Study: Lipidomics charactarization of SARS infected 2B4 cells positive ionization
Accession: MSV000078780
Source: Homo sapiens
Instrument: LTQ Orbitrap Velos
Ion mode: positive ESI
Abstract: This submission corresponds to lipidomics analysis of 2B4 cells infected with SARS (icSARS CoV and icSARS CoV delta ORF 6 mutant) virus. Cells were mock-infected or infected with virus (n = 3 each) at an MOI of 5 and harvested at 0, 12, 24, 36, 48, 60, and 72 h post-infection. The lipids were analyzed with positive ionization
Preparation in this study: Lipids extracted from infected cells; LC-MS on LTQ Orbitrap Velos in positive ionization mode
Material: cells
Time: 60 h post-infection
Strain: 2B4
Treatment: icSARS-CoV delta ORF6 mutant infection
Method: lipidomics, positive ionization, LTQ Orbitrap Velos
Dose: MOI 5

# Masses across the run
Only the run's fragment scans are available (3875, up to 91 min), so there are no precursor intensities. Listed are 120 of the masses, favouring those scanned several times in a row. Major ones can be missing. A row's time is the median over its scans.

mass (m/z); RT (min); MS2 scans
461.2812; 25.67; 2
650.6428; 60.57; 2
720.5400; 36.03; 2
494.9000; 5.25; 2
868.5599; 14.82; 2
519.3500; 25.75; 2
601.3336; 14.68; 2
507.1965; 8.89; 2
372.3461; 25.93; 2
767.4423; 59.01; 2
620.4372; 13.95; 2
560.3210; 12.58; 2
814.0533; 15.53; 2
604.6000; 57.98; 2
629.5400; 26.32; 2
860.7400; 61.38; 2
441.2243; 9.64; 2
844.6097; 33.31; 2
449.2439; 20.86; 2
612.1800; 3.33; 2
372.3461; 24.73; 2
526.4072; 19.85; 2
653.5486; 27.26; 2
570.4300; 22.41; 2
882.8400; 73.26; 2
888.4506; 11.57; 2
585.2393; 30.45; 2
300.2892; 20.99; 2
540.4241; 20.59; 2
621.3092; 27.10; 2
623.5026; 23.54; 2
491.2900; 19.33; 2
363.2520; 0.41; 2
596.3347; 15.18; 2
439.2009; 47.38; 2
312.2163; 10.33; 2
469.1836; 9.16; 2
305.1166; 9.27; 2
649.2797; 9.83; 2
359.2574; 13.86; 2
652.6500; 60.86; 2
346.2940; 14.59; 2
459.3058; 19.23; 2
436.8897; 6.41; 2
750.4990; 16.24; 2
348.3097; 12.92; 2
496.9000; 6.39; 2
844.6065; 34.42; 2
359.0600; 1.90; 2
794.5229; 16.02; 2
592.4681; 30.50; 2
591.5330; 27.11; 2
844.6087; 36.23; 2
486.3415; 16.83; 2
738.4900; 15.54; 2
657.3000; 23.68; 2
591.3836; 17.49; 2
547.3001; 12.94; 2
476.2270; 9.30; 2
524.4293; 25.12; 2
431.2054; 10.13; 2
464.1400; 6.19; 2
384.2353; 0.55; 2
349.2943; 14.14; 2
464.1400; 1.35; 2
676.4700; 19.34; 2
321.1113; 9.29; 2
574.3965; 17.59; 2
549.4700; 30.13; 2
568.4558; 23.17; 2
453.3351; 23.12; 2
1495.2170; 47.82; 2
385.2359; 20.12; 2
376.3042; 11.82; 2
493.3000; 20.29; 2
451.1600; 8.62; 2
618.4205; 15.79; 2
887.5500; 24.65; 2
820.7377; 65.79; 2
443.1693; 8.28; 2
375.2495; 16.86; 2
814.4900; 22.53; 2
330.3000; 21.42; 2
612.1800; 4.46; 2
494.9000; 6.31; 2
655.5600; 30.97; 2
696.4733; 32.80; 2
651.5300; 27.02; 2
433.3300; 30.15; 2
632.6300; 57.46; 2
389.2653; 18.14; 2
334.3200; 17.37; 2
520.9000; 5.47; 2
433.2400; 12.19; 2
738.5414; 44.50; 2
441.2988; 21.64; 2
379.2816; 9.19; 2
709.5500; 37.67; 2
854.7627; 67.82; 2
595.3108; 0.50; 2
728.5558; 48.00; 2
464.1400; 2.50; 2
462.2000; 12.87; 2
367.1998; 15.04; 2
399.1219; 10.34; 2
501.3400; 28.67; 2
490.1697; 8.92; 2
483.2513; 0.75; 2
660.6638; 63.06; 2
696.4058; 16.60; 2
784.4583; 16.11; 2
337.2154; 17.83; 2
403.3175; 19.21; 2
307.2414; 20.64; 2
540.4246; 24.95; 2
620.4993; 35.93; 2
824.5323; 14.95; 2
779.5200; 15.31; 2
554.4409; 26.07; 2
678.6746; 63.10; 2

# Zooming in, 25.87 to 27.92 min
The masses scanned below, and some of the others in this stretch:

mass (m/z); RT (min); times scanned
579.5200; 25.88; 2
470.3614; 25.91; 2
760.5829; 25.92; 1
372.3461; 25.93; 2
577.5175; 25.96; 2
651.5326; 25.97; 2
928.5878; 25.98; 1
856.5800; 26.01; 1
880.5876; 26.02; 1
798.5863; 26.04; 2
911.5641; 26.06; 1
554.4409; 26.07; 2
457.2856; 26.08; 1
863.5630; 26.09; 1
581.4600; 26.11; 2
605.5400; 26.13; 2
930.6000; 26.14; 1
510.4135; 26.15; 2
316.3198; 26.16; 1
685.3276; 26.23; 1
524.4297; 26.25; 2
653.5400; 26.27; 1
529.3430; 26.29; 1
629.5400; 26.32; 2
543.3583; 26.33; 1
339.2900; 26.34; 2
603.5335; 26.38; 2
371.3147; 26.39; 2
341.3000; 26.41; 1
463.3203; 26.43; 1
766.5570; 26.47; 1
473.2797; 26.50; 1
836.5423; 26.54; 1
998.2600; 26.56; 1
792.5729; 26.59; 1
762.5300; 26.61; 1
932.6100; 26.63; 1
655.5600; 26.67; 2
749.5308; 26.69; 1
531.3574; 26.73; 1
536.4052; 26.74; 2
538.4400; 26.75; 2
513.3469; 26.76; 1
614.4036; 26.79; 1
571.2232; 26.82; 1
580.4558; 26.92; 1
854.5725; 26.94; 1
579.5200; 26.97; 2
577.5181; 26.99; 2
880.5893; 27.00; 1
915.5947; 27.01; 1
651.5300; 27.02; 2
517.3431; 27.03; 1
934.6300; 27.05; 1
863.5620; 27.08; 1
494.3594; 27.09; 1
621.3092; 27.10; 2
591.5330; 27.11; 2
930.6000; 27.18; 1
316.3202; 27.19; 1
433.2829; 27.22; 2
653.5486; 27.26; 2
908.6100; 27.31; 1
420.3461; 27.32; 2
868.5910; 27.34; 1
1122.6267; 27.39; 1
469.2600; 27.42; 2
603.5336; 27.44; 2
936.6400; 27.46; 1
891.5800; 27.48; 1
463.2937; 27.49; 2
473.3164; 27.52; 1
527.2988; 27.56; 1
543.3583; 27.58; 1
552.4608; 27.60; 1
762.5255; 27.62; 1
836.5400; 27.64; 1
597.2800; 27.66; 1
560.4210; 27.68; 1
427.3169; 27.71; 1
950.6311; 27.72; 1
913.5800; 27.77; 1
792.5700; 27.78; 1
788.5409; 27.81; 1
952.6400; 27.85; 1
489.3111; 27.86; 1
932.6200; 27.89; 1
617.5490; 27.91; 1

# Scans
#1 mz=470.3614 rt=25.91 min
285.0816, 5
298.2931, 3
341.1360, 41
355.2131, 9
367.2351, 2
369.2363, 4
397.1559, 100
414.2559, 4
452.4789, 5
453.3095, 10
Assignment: Composition C30H48NO3+; not identified further. This scan alone may not settle the call. Much of the strong signal is not assigned to this ion.

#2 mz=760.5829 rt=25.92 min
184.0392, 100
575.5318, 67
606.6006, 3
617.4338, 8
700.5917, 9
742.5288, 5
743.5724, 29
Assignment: Composition C42H83NO8P+; not identified further. (p = 0.99).
Peak formulas, by exact mass:
  184.0392 C11H6NO2+

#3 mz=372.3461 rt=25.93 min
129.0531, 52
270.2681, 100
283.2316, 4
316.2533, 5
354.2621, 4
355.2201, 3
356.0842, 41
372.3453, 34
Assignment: Ion formula probably C22H46NO3+. This scan alone may not settle the call. Much of the strong signal is not assigned to this ion.

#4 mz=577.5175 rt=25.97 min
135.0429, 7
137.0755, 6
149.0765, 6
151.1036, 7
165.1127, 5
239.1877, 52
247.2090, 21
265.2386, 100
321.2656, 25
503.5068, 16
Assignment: Composition C37H69O4+; not identified further. This scan alone may not settle the call. Much of the strong signal is not assigned to this ion.

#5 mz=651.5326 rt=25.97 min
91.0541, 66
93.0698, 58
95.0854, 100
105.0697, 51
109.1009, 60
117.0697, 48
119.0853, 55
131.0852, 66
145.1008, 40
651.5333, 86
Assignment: Likely formula C43H72O5 ([M+H-H2O]+, ion C43H71O4+). (p = 0.95).
Peak formulas, by exact mass:
  651.5333 C43H71O4+ precursor
  145.1008 C11H13+
  131.0852 C10H11+
  119.0853 C9H11+
  117.0697 C9H9+
  109.1009 C8H13+
  105.0697 C8H9+
  95.0854 C7H11+
  93.0698 C7H9+
  91.0541 C7H7+

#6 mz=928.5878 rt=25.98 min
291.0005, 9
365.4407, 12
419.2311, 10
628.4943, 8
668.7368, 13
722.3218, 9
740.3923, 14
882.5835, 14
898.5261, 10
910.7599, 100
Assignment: Ion formula probably C49H87NO13P+. Much of the strong signal is not assigned to this ion.

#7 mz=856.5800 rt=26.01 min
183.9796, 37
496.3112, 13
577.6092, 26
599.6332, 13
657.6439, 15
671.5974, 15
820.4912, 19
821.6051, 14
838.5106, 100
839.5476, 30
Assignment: Ion formula probably C50H83NO8P+. This scan alone may not settle the call. Much of the strong signal is not assigned to this ion.

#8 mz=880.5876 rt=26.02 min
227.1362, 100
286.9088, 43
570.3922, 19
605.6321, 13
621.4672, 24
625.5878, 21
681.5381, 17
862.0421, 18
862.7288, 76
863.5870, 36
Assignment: Ion formula probably C45H87NO13P+. This scan alone may not settle the call.

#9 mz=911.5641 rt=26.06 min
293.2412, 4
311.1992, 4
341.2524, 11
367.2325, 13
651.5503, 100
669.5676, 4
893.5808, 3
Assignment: Tentatively the lipid PI 40:6 (C49H83O13P, [M+H]+). This scan alone may not settle the call. (p = 0.67).
Peak formulas, by exact mass:
  367.2325 C17H35O8+

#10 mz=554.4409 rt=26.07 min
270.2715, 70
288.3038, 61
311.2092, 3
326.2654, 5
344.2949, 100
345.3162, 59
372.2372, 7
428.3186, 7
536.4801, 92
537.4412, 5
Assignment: Ion formula probably C32H60NO6+. This scan alone may not settle the call.

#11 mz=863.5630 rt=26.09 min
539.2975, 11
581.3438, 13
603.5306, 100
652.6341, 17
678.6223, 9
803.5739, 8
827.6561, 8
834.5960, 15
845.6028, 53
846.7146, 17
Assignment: Likely formula C45H83O13P ([M+H]+, ion C45H84O13P+). (p = 0.75).
Peak formulas, by exact mass:
  603.5306 C39H71O4+
  581.3438 C28H54O10P+
  539.2975 C25H48O10P+

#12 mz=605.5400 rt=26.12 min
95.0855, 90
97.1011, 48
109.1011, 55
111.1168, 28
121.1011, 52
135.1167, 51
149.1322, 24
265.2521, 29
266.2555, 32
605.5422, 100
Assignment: Ion formula probably C39H71O4+.

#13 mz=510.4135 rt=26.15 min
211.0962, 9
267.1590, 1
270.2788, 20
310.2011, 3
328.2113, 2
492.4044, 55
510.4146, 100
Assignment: Composition C30H56NO5+; not identified further. (p = 0.98).
Peak formulas, by exact mass:
  510.4146 C30H56NO5+ precursor
  492.4044 C30H54NO4+ (H2O lost)
  310.2011 C17H28NO4+
  270.2788 C17H36NO+
  211.0962 C11H15O4+

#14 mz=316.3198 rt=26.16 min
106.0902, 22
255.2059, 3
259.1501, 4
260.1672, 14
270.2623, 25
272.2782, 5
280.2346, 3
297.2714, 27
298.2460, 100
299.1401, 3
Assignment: Ion formula probably C19H42NO2+.

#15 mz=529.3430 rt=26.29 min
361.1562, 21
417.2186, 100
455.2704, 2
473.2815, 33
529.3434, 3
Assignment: Ion formula probably C32H50O4P+. (p = 0.52).
Peak formulas, by exact mass:
  529.3434 C32H50O4P+ precursor
  473.2815 C28H42O4P+ (C4H8 lost)
  417.2186 C24H34O4P+
  361.1562 C20H26O4P+

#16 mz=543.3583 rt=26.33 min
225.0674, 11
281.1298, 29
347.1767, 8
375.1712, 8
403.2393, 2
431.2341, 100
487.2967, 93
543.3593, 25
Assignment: Likely formula C33H51O4P ([M+H]+, ion C33H52O4P+). (p = 0.90).
Peak formulas, by exact mass:
  543.3593 C33H52O4P+ precursor
  487.2967 C29H44O4P+ (C4H8 lost)
  431.2341 C25H36O4P+
  375.1712 C21H28O4P+
  347.1767 C20H28O3P+
  281.1298 C15H22O3P+
  225.0674 C11H14O3P+

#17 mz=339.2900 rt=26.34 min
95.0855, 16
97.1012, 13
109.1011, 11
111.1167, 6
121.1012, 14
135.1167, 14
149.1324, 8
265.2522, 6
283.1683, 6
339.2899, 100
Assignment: Ion formula probably C21H39O3+. (p = 0.79).
Peak formulas, by exact mass:
  339.2899 C21H39O3+ precursor
  265.2522 C18H33O+ (C3H6O2 lost)
  149.1324 C11H17+
  135.1167 C10H15+
  121.1012 C9H13+
  111.1167 C8H15+
  109.1011 C8H13+
  97.1012 C7H13+
  95.0855 C7H11+

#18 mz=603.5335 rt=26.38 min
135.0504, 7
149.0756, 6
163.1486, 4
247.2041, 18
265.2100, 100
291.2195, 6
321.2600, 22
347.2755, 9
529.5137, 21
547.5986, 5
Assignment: Composition C39H71O4+; not identified further. This scan alone may not settle the call.

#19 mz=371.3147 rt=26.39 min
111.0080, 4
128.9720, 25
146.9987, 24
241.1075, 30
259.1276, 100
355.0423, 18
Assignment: Composition C22H43O4+; not identified further. This scan alone may not settle the call. Much of the strong signal is not assigned to this ion.

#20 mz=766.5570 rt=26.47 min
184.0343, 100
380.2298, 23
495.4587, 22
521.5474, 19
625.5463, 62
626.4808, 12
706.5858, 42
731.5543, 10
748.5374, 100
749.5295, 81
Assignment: Ion formula probably C40H81NO10P+. This scan alone may not settle the call.

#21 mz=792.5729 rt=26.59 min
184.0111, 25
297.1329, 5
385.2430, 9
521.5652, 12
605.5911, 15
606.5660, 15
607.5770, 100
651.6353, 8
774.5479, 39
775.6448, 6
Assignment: Ion formula probably C42H83NO10P+. This scan alone may not settle the call.

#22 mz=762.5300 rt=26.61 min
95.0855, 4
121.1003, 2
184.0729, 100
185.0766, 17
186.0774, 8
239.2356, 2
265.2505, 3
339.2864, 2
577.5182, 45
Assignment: [M+H]+ of PS 34:1, C40H76NO10P (rule-based lipid annotation). Sum composition; the individual chains are not resolved.
Peak formulas, by exact mass:
  577.5182 C37H69O4+
  95.0855 C7H11+

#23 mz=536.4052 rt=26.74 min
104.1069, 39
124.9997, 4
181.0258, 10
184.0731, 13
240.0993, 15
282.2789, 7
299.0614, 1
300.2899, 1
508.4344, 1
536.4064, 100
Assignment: Likely formula C28H58NO6P ([M+H]+, ion C28H59NO6P+). (p = 0.97).
Peak formulas, by exact mass:
  536.4064 C28H59NO6P+ precursor
  282.2789 C18H36NO+
  240.0993 C8H19NO5P+
  184.0731 C5H15NO4P+
  181.0258 C5H10O5P+
  124.9997 C2H6O4P+
  104.1069 C5H14NO+

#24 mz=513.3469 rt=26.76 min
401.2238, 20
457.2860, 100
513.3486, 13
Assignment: Ion formula probably C32H50O3P+. (p = 0.72).
Peak formulas, by exact mass:
  513.3486 C32H50O3P+ precursor
  457.2860 C28H42O3P+ (C4H8 lost)
  401.2238 C24H34O3P+
Structure candidates for C32H49O3P [M+H]+, most likely first:
  CC(C)COp1oc2c(C(C)(C)C)cc(C(C)(C)C)cc2c2cc(C(C)(C)C)cc(C(C)(C)C)c2o1 (12%)
  CCCCOp1oc2c(C(C)(C)C)cc(C(C)(C)C)cc2c2cc(C(C)(C)C)cc(C(C)(C)C)c2o1 (in silico) (8%)
  CC(C)COp1oc2c(CC(C)C)cc(CC(C)C)cc2c2cc(CC(C)C)cc(CC(C)C)c2o1 (4%)
  none of these (76%)

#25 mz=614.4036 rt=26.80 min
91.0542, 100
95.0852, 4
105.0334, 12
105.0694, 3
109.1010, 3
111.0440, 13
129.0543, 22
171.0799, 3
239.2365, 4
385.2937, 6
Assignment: Likely formula C36H52O7 ([M+NH4]+, ion C36H56NO7+). (p = 0.87).
Peak formulas, by exact mass:
  385.2937 C22H41O5+
  239.2365 C16H31O+
  129.0543 C6H9O3+
  111.0440 C6H7O2+
  105.0334 C7H5O+
  91.0542 C7H7+

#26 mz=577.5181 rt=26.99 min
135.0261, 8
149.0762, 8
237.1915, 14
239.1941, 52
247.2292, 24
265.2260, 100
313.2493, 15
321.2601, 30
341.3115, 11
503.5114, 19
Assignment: Composition C37H69O4+; not identified further. This scan alone may not settle the call.

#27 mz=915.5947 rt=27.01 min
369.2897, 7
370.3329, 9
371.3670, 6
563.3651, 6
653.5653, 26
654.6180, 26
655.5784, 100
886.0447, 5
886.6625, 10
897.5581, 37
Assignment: Likely the lipid PI 40:4 (C49H87O13P, [M+H]+). This scan alone may not settle the call. (p = 0.70).
Peak formulas, by exact mass:
  371.3670 C27H47+

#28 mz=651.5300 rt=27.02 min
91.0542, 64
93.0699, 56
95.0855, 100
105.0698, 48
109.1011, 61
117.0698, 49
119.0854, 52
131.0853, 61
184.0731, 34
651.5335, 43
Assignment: Level 4: C43H71O4+.
Peak formulas, by exact mass:
  651.5335 C43H71O4+ precursor
  131.0853 C10H11+
  119.0854 C9H11+
  117.0698 C9H9+
  109.1011 C8H13+
  105.0698 C8H9+
  95.0855 C7H11+
  93.0699 C7H9+
  91.0542 C7H7+

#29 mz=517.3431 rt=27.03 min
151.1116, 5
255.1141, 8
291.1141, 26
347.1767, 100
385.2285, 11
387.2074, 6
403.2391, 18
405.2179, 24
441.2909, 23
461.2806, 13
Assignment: Ion formula probably C31H50O4P+. (p = 0.55).
Peak formulas, by exact mass:
  461.2806 C27H42O4P+ (C4H8 lost)
  405.2179 C23H34O4P+
  403.2391 C24H36O3P+
  387.2074 C23H32O3P+
  347.1767 C20H28O3P+
  291.1141 C16H20O3P+
  255.1141 C13H20O3P+
  151.1116 C10H15O+

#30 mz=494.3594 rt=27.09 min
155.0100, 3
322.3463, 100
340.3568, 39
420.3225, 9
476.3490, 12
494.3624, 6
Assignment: [M+H]+ of LPE O-20:1, C25H52NO6P. (p = 0.91).
Peak formulas, by exact mass:
  494.3624 C25H53NO6P+ precursor
  476.3490 C25H51NO5P+ (H2O lost)
  420.3225 C22H47NO4P+ (C3H6O2 lost)
  340.3568 C22H46NO+
  322.3463 C22H44N+

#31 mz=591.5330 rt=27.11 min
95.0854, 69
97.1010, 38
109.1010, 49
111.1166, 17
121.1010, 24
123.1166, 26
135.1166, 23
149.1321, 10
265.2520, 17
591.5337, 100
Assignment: Likely formula C38H72O5 ([M+H-H2O]+, ion C38H71O4+). (p = 0.95).
Peak formulas, by exact mass:
  591.5337 C38H71O4+ precursor
  265.2520 C18H33O+
  149.1321 C11H17+
  135.1166 C10H15+
  123.1166 C9H15+
  121.1010 C9H13+
  111.1166 C8H15+
  109.1010 C8H13+
  97.1010 C7H13+
  95.0854 C7H11+

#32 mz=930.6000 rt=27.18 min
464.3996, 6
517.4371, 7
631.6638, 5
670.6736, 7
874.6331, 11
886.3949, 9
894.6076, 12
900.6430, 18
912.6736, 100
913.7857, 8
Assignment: Ion formula probably C49H89NO13P+. This scan alone may not settle the call. Much of the strong signal is not assigned to this ion.

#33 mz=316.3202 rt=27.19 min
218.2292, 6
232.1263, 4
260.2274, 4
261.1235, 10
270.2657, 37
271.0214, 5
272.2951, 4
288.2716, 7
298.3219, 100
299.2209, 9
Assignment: Ion formula probably C19H42NO2+.

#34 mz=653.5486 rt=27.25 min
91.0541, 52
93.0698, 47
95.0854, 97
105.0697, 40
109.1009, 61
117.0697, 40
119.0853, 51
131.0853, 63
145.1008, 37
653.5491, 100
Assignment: Composition C43H73O4+; not identified further. (p = 0.98).
Peak formulas, by exact mass:
  653.5491 C43H73O4+ precursor
  145.1008 C11H13+
  131.0853 C10H11+
  119.0853 C9H11+
  117.0697 C9H9+
  109.1009 C8H13+
  105.0697 C8H9+
  95.0854 C7H11+
  93.0698 C7H9+
  91.0541 C7H7+

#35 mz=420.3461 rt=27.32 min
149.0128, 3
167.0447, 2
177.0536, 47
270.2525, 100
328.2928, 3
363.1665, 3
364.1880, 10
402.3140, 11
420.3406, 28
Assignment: Ion formula probably C26H46NO3+. This scan alone may not settle the call. Much of the strong signal is not assigned to this ion.

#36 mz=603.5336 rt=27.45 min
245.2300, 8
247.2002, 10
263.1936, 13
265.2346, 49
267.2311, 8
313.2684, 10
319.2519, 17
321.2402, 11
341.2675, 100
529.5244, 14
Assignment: Ion formula probably C39H71O4+. (p = 0.57).
Peak formulas, by exact mass:
  341.2675 C20H37O4+
  321.2402 C20H33O3+
  267.2311 C17H31O2+

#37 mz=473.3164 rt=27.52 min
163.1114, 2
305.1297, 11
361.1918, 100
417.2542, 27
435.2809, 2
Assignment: Ion formula probably C29H46O3P+. (p = 0.72).
Peak formulas, by exact mass:
  417.2542 C25H38O3P+ (C4H8 lost)
  361.1918 C21H30O3P+
  305.1297 C17H22O3P+

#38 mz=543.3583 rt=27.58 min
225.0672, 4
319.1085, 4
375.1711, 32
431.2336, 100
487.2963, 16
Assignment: Likely formula C33H51O4P ([M+H]+, ion C33H52O4P+). (p = 0.90).
Peak formulas, by exact mass:
  487.2963 C29H44O4P+ (C4H8 lost)
  431.2336 C25H36O4P+
  375.1711 C21H28O4P+
  225.0672 C11H14O3P+

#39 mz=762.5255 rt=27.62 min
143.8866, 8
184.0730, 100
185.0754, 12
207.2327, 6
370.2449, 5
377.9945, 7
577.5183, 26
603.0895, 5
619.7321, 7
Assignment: Likely formula C40H76NO10P ([M+H]+, ion C40H77NO10P+). (p = 0.96).
Peak formulas, by exact mass:
  577.5183 C37H69O4+
  184.0730 C5H15NO4P+

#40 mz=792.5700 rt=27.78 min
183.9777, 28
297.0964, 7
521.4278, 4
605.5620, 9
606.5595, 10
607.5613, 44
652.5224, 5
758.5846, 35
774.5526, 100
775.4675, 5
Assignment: Level 3: PS 36:0 | C42H82NO10P | [M+H]+.
Peak formulas, by exact mass:
  606.5595 C35H77NO4P+
  605.5620 C36H78O4P+
  297.0964 C14H17O7+

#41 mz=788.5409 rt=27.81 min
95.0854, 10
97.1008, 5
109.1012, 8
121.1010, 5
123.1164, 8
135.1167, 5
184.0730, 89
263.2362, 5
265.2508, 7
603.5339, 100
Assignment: [M+H]+ of PS 36:2, C42H78NO10P (rule-based lipid annotation).
Peak formulas, by exact mass:
  603.5339 C39H71O4+
  265.2508 C18H33O+
  263.2362 C18H31O+
  135.1167 C10H15+
  123.1164 C9H15+
  121.1010 C9H13+
  109.1012 C8H13+
  97.1008 C7H13+
  95.0854 C7H11+

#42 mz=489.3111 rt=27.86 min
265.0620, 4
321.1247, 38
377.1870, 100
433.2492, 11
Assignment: Likely formula C29H45O4P ([M+H]+, ion C29H46O4P+). (p = 0.92).
Peak formulas, by exact mass:
  433.2492 C25H38O4P+ (C4H8 lost)
  377.1870 C21H30O4P+
  321.1247 C17H22O4P+
  265.0620 C13H14O4P+
Structure candidates for C29H45O4P [M+H]+, most likely first:
  bis(2,4-ditert-butylphenyl) methyl phosphate, COP(=O)(Oc1ccc(C(C)(C)C)cc1C(C)(C)C)Oc1ccc(C(C)(C)C)cc1C(C)(C)C (20%)
  none of these (80%)

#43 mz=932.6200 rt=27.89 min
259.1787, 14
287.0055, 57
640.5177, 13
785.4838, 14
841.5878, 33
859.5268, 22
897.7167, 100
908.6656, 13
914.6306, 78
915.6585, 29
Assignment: Ion formula probably C49H91NO13P+. This scan alone may not settle the call. Much of the strong signal is not assigned to this ion.

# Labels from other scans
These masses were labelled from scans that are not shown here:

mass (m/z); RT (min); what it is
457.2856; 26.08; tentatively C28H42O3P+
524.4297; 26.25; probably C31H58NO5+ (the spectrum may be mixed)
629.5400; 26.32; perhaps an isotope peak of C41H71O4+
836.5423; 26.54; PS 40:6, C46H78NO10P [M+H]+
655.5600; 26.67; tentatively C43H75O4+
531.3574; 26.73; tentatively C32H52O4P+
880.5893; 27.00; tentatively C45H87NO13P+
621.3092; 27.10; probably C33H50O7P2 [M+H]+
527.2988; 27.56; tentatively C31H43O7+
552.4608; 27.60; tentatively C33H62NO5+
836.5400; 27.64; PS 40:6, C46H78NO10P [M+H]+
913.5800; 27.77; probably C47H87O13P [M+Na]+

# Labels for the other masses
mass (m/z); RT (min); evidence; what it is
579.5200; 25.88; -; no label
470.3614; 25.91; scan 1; probably C30H48NO3+ (the spectrum may be mixed)
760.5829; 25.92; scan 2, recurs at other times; C42H83NO8P+ (perhaps background, or a peak's tail)
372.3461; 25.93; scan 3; tentatively C22H46NO3+ (the spectrum may be mixed)
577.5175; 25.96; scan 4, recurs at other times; probably C37H69O4+ (the spectrum may be mixed) (perhaps background, or a peak's tail)
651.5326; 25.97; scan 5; probably C43H72O5 [M+H-H2O]+
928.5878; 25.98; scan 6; tentatively C49H87NO13P+ (the spectrum may be mixed)
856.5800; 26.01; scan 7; tentatively C50H83NO8P+ (the spectrum may be mixed)
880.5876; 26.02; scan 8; tentatively C45H87NO13P+
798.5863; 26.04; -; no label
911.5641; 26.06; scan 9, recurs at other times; tentatively PI 40:6, C49H83O13P [M+H]+ (perhaps background, or a peak's tail)
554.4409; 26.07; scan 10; tentatively C32H60NO6+
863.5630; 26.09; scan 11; probably C45H83O13P [M+H]+
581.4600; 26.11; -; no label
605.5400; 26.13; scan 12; perhaps an isotope peak of C39H71O4+
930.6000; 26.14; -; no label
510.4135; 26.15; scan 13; C30H56NO5+
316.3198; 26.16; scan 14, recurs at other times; tentatively C19H42NO2+ (perhaps background, or a peak's tail)
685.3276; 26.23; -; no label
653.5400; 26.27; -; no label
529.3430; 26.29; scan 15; tentatively C32H50O4P+
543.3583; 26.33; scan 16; probably C33H51O4P [M+H]+
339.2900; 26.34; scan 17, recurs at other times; tentatively C21H39O3+ (perhaps background, or a peak's tail)
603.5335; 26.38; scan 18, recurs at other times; probably C39H71O4+ (perhaps background, or a peak's tail)
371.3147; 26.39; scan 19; probably C22H43O4+ (the spectrum may be mixed)
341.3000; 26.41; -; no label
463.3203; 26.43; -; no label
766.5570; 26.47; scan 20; tentatively C40H81NO10P+
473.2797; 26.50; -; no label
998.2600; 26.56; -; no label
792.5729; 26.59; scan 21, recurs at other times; tentatively C42H83NO10P+ (perhaps background, or a peak's tail)
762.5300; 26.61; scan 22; PS 34:1, C40H76NO10P [M+H]+
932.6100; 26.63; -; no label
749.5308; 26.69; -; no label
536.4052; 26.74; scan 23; probably C28H58NO6P [M+H]+
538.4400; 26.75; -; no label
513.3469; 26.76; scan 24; tentatively C32H50O3P+
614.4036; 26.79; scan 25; probably C36H52O7 [M+NH4]+
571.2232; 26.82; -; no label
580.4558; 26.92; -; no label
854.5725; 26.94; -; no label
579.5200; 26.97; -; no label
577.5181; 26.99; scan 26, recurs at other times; probably C37H69O4+ (perhaps background, or a peak's tail)
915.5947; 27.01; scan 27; likely PI 40:4, C49H87O13P [M+H]+
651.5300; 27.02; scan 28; C43H71O4+
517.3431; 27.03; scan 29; tentatively C31H50O4P+
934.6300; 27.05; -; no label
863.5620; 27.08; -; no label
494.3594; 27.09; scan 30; LPE O-20:1, C25H52NO6P [M+H]+
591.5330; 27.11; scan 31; probably C38H72O5 [M+H-H2O]+
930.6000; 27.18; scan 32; tentatively C49H89NO13P+ (the spectrum may be mixed)
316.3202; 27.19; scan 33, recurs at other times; tentatively C19H42NO2+ (perhaps background, or a peak's tail)
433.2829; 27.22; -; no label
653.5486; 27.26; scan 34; C43H73O4+
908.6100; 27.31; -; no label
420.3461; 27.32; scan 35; tentatively C26H46NO3+ (the spectrum may be mixed)
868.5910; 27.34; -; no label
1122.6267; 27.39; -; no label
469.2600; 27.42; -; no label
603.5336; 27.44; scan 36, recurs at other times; tentatively C39H71O4+ (perhaps background, or a peak's tail)
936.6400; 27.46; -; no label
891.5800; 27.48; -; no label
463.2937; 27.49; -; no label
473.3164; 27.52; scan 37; tentatively C29H46O3P+
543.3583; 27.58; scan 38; probably C33H51O4P [M+H]+
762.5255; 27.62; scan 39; probably C40H76NO10P [M+H]+
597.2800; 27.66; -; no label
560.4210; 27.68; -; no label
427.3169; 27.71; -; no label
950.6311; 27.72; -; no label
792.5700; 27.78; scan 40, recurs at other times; PS 36:0, C42H82NO10P [M+H]+ (perhaps background, or a peak's tail)
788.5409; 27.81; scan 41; PS 36:2, C42H78NO10P [M+H]+
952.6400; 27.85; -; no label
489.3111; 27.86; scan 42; probably C29H45O4P [M+H]+
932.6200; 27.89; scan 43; tentatively C49H91NO13P+ (the spectrum may be mixed)
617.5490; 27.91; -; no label